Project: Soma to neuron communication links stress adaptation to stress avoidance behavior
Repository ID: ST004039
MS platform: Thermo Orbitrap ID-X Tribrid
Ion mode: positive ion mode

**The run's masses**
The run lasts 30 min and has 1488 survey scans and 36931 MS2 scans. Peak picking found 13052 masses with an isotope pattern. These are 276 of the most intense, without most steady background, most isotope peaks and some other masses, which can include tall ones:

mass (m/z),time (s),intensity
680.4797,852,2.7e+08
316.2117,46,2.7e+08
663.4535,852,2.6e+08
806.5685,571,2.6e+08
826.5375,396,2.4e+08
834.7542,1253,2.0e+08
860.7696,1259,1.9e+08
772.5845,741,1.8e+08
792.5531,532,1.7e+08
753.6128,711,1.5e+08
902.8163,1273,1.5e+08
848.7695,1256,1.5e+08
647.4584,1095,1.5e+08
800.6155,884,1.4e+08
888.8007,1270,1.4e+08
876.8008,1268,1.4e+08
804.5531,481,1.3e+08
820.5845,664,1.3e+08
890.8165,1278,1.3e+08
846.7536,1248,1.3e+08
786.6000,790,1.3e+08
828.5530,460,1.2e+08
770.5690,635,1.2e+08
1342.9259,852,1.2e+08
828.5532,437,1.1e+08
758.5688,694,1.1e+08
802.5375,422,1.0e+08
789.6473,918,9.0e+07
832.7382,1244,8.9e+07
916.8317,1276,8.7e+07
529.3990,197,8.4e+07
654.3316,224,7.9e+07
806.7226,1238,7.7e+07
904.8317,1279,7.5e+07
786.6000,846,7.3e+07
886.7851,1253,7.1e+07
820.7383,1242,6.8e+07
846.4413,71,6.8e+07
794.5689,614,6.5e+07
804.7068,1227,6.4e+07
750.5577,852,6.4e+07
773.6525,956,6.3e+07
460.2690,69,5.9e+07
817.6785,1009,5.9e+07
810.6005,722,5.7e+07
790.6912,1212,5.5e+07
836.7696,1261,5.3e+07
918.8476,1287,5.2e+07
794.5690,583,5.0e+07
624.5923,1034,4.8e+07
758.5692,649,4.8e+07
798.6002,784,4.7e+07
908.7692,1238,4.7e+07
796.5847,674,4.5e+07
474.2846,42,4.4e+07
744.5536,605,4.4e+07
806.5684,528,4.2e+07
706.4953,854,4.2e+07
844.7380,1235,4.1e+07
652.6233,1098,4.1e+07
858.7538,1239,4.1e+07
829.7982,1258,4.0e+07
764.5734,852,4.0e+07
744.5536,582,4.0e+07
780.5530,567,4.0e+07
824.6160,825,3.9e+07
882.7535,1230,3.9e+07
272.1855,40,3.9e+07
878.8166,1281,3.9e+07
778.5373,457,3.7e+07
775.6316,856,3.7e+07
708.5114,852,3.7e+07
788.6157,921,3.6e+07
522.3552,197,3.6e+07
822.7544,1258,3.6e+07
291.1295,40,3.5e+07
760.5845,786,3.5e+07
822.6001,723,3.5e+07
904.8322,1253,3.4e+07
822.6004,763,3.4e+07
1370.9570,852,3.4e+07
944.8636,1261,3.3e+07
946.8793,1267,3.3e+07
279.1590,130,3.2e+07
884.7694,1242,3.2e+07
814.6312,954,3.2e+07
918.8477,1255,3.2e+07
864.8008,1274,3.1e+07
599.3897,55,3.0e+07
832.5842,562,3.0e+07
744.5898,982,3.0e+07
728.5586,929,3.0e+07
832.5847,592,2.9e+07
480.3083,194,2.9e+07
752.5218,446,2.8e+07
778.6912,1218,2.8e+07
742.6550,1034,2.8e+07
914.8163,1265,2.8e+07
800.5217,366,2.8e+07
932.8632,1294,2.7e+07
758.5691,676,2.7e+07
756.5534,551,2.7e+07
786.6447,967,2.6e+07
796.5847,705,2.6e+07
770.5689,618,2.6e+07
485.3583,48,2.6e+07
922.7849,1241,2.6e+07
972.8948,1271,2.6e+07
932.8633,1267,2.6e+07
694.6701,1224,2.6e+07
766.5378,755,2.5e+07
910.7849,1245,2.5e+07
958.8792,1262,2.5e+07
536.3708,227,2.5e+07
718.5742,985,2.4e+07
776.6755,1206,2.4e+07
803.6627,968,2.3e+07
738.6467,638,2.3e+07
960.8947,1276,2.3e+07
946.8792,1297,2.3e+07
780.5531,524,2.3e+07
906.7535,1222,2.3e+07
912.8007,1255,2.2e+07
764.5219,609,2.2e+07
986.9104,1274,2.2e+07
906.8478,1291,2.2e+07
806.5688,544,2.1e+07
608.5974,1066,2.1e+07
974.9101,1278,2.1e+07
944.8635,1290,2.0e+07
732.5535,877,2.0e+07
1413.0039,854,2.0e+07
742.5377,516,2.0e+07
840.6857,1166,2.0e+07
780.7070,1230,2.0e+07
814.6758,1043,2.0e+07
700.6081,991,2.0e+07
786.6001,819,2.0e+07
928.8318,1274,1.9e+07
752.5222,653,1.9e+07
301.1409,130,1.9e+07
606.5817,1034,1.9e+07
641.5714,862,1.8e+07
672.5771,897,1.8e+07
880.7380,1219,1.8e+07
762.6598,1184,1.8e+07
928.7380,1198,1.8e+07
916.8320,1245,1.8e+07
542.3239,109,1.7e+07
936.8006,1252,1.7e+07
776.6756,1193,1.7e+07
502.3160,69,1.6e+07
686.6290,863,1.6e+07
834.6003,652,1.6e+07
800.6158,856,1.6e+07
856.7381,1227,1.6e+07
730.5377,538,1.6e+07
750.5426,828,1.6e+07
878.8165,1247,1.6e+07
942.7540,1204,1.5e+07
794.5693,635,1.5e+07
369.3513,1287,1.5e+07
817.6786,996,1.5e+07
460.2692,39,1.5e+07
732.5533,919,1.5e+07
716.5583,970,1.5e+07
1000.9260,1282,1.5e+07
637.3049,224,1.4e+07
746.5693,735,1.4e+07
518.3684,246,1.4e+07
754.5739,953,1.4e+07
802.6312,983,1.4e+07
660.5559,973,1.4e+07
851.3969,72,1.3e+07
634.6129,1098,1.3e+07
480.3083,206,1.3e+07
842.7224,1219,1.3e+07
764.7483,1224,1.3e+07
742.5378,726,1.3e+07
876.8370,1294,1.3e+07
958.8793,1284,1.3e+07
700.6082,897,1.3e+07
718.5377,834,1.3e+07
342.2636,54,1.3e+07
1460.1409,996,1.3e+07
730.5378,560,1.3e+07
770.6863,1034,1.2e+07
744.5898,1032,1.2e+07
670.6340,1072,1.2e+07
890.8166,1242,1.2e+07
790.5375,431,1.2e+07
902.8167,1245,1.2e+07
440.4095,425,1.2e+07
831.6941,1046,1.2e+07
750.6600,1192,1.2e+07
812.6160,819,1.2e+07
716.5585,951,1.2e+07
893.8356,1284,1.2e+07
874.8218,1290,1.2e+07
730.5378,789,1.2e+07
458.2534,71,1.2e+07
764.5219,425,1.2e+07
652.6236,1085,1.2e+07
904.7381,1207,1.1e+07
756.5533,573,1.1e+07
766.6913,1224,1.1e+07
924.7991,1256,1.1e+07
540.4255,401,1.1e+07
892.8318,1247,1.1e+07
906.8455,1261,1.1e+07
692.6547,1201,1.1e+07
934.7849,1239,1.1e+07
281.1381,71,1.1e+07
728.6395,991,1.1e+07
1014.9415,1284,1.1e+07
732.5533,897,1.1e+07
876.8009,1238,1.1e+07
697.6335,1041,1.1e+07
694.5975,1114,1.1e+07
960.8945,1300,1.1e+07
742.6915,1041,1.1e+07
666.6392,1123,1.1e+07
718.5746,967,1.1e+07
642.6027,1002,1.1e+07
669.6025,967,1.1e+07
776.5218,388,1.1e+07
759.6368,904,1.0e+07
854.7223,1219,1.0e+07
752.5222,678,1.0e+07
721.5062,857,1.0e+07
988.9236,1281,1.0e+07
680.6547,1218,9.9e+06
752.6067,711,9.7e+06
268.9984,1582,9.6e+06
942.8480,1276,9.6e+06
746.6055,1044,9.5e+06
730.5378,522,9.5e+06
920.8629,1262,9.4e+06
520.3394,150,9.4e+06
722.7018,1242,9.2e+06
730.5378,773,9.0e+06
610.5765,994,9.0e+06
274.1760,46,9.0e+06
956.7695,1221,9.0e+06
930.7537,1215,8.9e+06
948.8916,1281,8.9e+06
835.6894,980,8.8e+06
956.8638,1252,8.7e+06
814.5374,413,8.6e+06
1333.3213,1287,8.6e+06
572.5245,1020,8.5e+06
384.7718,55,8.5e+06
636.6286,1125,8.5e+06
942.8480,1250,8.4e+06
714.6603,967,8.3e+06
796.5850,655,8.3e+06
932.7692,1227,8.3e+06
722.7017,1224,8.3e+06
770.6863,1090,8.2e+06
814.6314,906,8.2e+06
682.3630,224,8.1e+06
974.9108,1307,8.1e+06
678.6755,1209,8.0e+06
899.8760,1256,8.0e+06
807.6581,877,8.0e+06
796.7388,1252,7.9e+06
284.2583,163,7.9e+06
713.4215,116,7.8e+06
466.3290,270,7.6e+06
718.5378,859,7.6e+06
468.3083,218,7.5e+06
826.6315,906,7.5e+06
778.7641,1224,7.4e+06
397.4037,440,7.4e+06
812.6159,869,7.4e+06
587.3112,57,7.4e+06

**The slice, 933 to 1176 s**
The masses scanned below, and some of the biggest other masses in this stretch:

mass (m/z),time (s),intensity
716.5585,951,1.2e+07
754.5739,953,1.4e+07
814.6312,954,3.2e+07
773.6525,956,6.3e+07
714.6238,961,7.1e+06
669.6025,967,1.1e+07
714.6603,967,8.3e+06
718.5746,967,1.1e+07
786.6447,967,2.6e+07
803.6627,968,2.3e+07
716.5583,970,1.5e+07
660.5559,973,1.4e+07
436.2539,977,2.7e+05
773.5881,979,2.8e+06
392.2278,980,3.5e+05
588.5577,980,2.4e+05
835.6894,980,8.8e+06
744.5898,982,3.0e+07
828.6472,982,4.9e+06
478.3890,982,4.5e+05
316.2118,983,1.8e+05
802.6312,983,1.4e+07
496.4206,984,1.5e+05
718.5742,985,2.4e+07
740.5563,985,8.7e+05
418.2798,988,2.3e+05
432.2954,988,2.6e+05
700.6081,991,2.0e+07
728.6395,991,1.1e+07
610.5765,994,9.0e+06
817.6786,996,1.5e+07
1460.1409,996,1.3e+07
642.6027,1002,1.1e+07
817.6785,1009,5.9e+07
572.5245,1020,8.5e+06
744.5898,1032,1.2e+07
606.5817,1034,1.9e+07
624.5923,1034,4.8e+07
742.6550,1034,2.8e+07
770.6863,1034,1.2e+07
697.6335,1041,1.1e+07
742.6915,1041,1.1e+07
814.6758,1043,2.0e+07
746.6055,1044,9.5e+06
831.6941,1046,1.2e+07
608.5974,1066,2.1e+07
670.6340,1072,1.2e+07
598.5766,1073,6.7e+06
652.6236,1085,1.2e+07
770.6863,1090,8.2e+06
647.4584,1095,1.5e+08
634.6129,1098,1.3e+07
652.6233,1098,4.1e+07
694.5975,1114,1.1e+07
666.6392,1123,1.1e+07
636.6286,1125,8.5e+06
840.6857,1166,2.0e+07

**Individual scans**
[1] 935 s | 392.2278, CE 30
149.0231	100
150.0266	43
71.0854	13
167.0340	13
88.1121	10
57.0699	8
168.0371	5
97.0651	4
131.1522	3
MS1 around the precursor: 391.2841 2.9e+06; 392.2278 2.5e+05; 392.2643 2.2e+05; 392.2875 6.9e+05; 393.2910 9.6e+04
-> Best ion formula, uncertain: C18H34NO8+. This spectrum alone may not be enough to confirm it. The spectrum may be mixed.
Peak formulas, by exact mass: 57.0699 C4H9+ | 71.0854 C5H11+ | 97.0651 C6H9O+ | 149.0231 C8H5O3+ | 167.0340 C8H7O4+

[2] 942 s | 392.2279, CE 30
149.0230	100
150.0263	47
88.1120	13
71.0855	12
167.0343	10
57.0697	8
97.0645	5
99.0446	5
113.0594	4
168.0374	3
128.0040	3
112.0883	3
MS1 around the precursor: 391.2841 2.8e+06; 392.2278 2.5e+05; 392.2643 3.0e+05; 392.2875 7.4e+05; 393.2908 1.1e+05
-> Best ion formula, uncertain: C18H34NO8+. This spectrum alone may not be enough to confirm it. The spectrum may be mixed.
Peak formulas, by exact mass: 57.0697 C4H9+ | 71.0855 C5H11+ | 97.0645 C6H9O+ | 99.0446 C5H7O2+ | 113.0594 C6H9O2+ | 149.0230 C8H5O3+ | 167.0343 C8H7O4+

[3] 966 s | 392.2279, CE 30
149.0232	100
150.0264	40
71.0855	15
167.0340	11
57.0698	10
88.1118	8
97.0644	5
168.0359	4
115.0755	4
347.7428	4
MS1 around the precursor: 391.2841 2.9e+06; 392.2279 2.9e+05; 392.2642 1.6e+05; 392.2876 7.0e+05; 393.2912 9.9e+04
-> Best ion formula, uncertain: C18H34NO8+. This spectrum alone may not be enough to confirm it. The spectrum may be mixed.
Peak formulas, by exact mass: 57.0698 C4H9+ | 71.0855 C5H11+ | 97.0644 C6H9O+ | 149.0232 C8H5O3+ | 167.0340 C8H7O4+

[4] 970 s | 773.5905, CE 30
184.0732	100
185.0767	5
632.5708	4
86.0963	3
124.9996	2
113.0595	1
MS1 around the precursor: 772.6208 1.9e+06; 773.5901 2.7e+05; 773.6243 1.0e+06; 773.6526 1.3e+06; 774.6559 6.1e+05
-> Best ion formula, uncertain: C43H83NO8P+. The spectrum may be mixed.

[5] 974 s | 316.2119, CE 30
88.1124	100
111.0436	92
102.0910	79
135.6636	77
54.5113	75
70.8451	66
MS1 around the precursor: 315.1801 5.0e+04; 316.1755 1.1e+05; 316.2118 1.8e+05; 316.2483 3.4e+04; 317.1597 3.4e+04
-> Best ion formula, uncertain: C16H30NO5+.
Peak formulas, by exact mass: 88.1124 C5H14N+ | 102.0910 C5H12NO+ | 111.0436 C6H7O2+

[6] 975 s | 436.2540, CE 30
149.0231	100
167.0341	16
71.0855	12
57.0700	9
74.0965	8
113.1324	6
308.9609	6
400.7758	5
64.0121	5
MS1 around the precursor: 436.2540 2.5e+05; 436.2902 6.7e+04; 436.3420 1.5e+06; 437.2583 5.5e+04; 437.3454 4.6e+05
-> Low-mass fragments fit 113.1324 C8H17+, 74.0965 C4H12N+, 71.0855 C5H11+, 57.0700 C4H9+. The spectrum may be mixed.

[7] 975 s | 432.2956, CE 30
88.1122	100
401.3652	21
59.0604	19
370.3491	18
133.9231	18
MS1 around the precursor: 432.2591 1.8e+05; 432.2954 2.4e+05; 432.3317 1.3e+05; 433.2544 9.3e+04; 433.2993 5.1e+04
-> Best ion formula, uncertain: C22H42NO7+. A better scan would help confirm this. The spectrum may be mixed.
Peak formulas, by exact mass: 88.1122 C5H14N+

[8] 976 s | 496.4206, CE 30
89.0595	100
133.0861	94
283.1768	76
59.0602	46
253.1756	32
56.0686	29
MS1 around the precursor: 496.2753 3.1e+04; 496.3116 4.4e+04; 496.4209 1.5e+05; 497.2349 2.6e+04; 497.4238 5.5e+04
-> Ion C26H58NO7+, likely [M+NH4]+ of C26H54O7; structure open. Likely class: Organooxygen compounds. A better scan would help confirm this.
Candidates for C26H54O7 [M+NH4]+, with the chance of each: 3,6,9,12,15,18-Hexaoxadotriacontan-1-ol, CCCCCCCCCCCCCCOCCOCCOCCOCCOCCOCCO (0.42) | something else (0.58)

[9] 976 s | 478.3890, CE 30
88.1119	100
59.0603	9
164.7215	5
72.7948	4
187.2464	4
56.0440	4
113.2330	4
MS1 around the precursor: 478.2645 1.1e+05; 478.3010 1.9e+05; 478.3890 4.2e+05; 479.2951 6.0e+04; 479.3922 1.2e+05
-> Best ion formula, uncertain: C29H52NO4+. Likely class: Steroids and steroid derivatives.
Peak formulas, by exact mass: 88.1119 C5H14N+

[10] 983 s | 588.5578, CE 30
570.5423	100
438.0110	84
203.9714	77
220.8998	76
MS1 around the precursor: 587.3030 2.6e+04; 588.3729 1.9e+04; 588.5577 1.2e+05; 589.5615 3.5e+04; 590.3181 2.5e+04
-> Likely inorganic or metal-containing ion.

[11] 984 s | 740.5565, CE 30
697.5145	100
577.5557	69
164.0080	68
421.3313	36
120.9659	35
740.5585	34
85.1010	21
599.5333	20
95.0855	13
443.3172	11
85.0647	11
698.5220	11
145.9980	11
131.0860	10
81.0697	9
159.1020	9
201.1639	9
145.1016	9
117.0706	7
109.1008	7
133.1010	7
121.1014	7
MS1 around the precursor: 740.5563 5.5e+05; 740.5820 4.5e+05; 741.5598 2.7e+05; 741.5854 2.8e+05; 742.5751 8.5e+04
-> Likely the lipid PE O-35:1 (C40H80NO7P, [M+Na]+).
Peak formulas, by exact mass: 81.0697 C6H9+ | 85.0647 C5H9O+ | 85.1010 C6H13+ | 95.0855 C7H11+ | 109.1008 C8H13+ | 117.0706 C9H9+ | 121.1014 C9H13+ | 131.0860 C10H11+ | 133.1010 C10H13+ | 145.1016 C11H13+ | 145.9980 C2H6NNaO3P+ | 159.1020 C8H15O3+ | 164.0080 C2H8NNaO4P+ | 201.1639 C15H21+ | 421.3313 C26H45O4+ | 577.5557 C38H73O3+ | 697.5145 C38H75NaO7P+ (C2H5N lost) | 740.5585 C40H80NNaO7P+ precursor

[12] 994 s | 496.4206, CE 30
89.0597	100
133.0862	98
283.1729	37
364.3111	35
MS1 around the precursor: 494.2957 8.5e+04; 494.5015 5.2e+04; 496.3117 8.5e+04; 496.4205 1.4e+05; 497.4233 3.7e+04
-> Best ion formula, uncertain: C26H58NO7+.
Candidates for C26H54O7 [M+NH4]+, with the chance of each: 3,6,9,12,15,18-Hexaoxadotriacontan-1-ol, CCCCCCCCCCCCCCOCCOCCOCCOCCOCCOCCO (0.18) | something else (0.82)

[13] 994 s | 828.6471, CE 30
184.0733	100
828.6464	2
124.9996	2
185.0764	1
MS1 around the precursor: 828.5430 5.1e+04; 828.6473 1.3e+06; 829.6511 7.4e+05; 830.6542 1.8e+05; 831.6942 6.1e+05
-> Best ion formula, uncertain: C47H91NO8P+.
Peak formulas, by exact mass: 184.0733 C5H15NO4P+ | 828.6464 C47H91NO8P+ precursor

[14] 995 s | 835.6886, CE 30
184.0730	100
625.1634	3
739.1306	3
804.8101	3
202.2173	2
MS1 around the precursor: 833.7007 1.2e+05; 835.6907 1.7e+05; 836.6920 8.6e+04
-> Best ion formula, uncertain: C46H96N2O8P+.
Peak formulas, by exact mass: 184.0730 C5H15NO4P+

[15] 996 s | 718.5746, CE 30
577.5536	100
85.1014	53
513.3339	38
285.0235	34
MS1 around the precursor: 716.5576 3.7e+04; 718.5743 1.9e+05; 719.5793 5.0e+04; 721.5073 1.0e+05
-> This mass peaks at the same time as that of scan 11, and together they fit one molecule, C40H80NO7P, as [M+Na]+ there and [M+H]+ here. That would make the ion C40H81NO7P+.
Peak formulas, by exact mass: 85.1014 C6H13+ | 577.5536 C38H73O3+

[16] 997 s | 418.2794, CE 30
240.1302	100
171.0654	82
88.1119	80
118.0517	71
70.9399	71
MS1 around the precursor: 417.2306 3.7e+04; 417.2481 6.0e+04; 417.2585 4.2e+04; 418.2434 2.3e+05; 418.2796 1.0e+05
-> Best ion formula, uncertain: C21H40NO7+. A better scan would help confirm this. Some main peaks are unassigned, so the spectrum may be mixed. The spectrum may be mixed.

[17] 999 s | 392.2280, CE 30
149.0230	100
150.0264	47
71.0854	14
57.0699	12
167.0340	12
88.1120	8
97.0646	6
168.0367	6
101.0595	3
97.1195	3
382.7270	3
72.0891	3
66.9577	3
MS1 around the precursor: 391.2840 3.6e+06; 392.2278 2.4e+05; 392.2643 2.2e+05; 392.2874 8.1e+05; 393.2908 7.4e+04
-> Best ion formula, uncertain: C18H34NO8+. This spectrum alone may not be enough to confirm it. The spectrum may be mixed.
Peak formulas, by exact mass: 57.0699 C4H9+ | 71.0854 C5H11+ | 97.0646 C6H9O+ | 149.0230 C8H5O3+ | 167.0340 C8H7O4+

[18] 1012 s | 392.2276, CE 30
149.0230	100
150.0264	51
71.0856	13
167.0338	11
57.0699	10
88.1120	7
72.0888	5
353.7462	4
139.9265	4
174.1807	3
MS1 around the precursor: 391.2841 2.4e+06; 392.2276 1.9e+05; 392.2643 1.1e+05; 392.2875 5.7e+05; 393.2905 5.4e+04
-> Best ion formula, uncertain: C18H34NO8+. This spectrum alone may not be enough to confirm it. The spectrum may be mixed.
Peak formulas, by exact mass: 57.0699 C4H9+ | 71.0856 C5H11+ | 149.0230 C8H5O3+ | 167.0338 C8H7O4+

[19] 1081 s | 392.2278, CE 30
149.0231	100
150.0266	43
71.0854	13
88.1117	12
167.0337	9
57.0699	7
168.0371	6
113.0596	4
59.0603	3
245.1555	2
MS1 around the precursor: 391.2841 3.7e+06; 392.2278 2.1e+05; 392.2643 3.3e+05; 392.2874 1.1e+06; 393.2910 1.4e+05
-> Best ion formula, uncertain: C18H34NO8+. Another ion of the same compound would help confirm this. The spectrum may be mixed.
Peak formulas, by exact mass: 57.0699 C4H9+ | 71.0854 C5H11+ | 88.1117 C5H14N+ | 113.0596 C6H9O2+ | 149.0231 C8H5O3+ | 167.0337 C8H7O4+

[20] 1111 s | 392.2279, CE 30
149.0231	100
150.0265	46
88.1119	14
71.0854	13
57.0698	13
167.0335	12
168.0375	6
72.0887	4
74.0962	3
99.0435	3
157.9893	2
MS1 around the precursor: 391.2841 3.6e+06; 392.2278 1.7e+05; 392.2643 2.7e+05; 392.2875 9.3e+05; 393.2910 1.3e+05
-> Best ion formula, uncertain: C18H34NO8+. Another ion of the same compound would help confirm this. The spectrum may be mixed.
Peak formulas, by exact mass: 57.0698 C4H9+ | 71.0854 C5H11+ | 88.1119 C5H14N+ | 149.0231 C8H5O3+ | 167.0335 C8H7O4+

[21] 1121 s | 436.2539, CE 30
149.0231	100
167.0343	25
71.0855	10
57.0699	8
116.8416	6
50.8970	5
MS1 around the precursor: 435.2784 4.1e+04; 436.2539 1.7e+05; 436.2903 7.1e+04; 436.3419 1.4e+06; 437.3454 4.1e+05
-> Low-mass fragments fit 71.0855 C5H11+, 57.0699 C4H9+. The spectrum may be mixed.

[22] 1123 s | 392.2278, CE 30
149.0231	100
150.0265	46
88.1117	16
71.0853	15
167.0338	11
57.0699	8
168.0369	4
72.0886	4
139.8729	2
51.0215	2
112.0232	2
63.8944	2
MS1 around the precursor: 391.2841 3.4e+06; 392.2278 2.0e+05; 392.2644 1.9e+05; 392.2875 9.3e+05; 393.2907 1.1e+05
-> Best ion formula, uncertain: C18H34NO8+. Another ion of the same compound would help confirm this. The spectrum may be mixed.
Peak formulas, by exact mass: 57.0699 C4H9+ | 71.0853 C5H11+ | 88.1117 C5H14N+ | 149.0231 C8H5O3+ | 167.0338 C8H7O4+

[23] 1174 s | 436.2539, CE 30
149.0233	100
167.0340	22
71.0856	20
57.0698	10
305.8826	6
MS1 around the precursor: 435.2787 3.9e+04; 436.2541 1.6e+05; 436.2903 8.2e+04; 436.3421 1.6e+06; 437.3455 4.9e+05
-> Low-mass fragments fit 71.0856 C5H11+, 57.0698 C4H9+. The spectrum may be mixed.

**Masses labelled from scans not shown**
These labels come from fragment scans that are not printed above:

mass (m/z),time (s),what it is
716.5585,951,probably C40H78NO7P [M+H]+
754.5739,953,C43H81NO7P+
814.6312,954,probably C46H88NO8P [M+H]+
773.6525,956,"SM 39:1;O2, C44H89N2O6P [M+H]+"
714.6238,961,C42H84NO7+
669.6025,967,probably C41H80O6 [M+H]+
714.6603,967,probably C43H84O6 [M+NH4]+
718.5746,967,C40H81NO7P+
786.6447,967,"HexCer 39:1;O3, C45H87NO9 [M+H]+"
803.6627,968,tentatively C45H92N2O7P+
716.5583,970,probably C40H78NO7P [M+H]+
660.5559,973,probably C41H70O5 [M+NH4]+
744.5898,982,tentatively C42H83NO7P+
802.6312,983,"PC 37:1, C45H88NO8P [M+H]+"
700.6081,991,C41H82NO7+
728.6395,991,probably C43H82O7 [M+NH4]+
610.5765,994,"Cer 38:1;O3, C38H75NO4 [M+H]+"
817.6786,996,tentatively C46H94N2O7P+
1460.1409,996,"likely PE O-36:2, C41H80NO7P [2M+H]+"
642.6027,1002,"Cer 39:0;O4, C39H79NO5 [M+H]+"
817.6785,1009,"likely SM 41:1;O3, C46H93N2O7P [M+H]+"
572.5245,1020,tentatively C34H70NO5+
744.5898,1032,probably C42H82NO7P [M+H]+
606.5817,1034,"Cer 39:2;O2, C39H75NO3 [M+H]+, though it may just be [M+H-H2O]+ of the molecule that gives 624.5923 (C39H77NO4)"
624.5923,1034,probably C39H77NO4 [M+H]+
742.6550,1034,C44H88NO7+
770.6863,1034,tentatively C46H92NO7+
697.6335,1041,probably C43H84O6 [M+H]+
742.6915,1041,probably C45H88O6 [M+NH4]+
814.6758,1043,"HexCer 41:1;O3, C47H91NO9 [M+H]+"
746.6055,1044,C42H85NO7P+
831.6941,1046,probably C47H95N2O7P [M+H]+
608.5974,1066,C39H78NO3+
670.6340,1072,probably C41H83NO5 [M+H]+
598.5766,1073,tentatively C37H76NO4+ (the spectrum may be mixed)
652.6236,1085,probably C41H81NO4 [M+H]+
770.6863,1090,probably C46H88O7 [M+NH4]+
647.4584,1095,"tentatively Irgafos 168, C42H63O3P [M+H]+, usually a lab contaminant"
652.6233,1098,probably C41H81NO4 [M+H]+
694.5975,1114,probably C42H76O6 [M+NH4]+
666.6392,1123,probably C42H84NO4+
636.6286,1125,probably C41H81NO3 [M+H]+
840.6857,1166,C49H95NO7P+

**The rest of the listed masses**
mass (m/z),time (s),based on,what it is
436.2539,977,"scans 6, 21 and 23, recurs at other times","not assigned (perhaps background, or a peak's tail)"
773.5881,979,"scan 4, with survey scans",probably an isotope peak of 772.5846
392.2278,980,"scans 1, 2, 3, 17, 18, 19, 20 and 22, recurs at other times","tentatively C18H34NO8+ (the spectrum may be mixed) (perhaps background, or a peak's tail)"
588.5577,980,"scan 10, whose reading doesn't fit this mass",not assigned
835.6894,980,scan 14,tentatively C46H96N2O8P+
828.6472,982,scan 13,tentatively C47H91NO8P+
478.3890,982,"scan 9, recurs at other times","tentatively C29H52NO4+ (perhaps background, or a peak's tail)"
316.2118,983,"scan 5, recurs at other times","tentatively C16H30NO5+ (perhaps background, or a peak's tail)"
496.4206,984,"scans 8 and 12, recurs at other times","probably C26H54O7 [M+NH4]+ (perhaps background, or a peak's tail)"
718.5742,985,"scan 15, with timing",probably [M+H]+ of the molecule that gives 740.5563 (likely PE O-35:1)
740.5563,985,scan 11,"likely PE O-35:1, C40H80NO7P [M+Na]+"
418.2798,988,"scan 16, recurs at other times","tentatively C21H40NO7+ (the spectrum may be mixed) (perhaps background, or a peak's tail)"
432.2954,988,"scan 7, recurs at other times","tentatively C22H42NO7+ (the spectrum may be mixed) (perhaps background, or a peak's tail)"
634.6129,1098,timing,probably [M+H-H2O]+ of the molecule that gives 652.6233 (C41H81NO4)

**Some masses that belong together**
- At 985 s, 2 masses probably come from one molecule, likely PE O-35:1 (C40H80NO7P): 740.5563 [M+Na]+ and 718.5742 [M+H]+.
- At 1098 s, 2 masses probably come from one molecule, C41H81NO4: 652.6233 [M+H]+ and 634.6129 [M+H-H2O]+.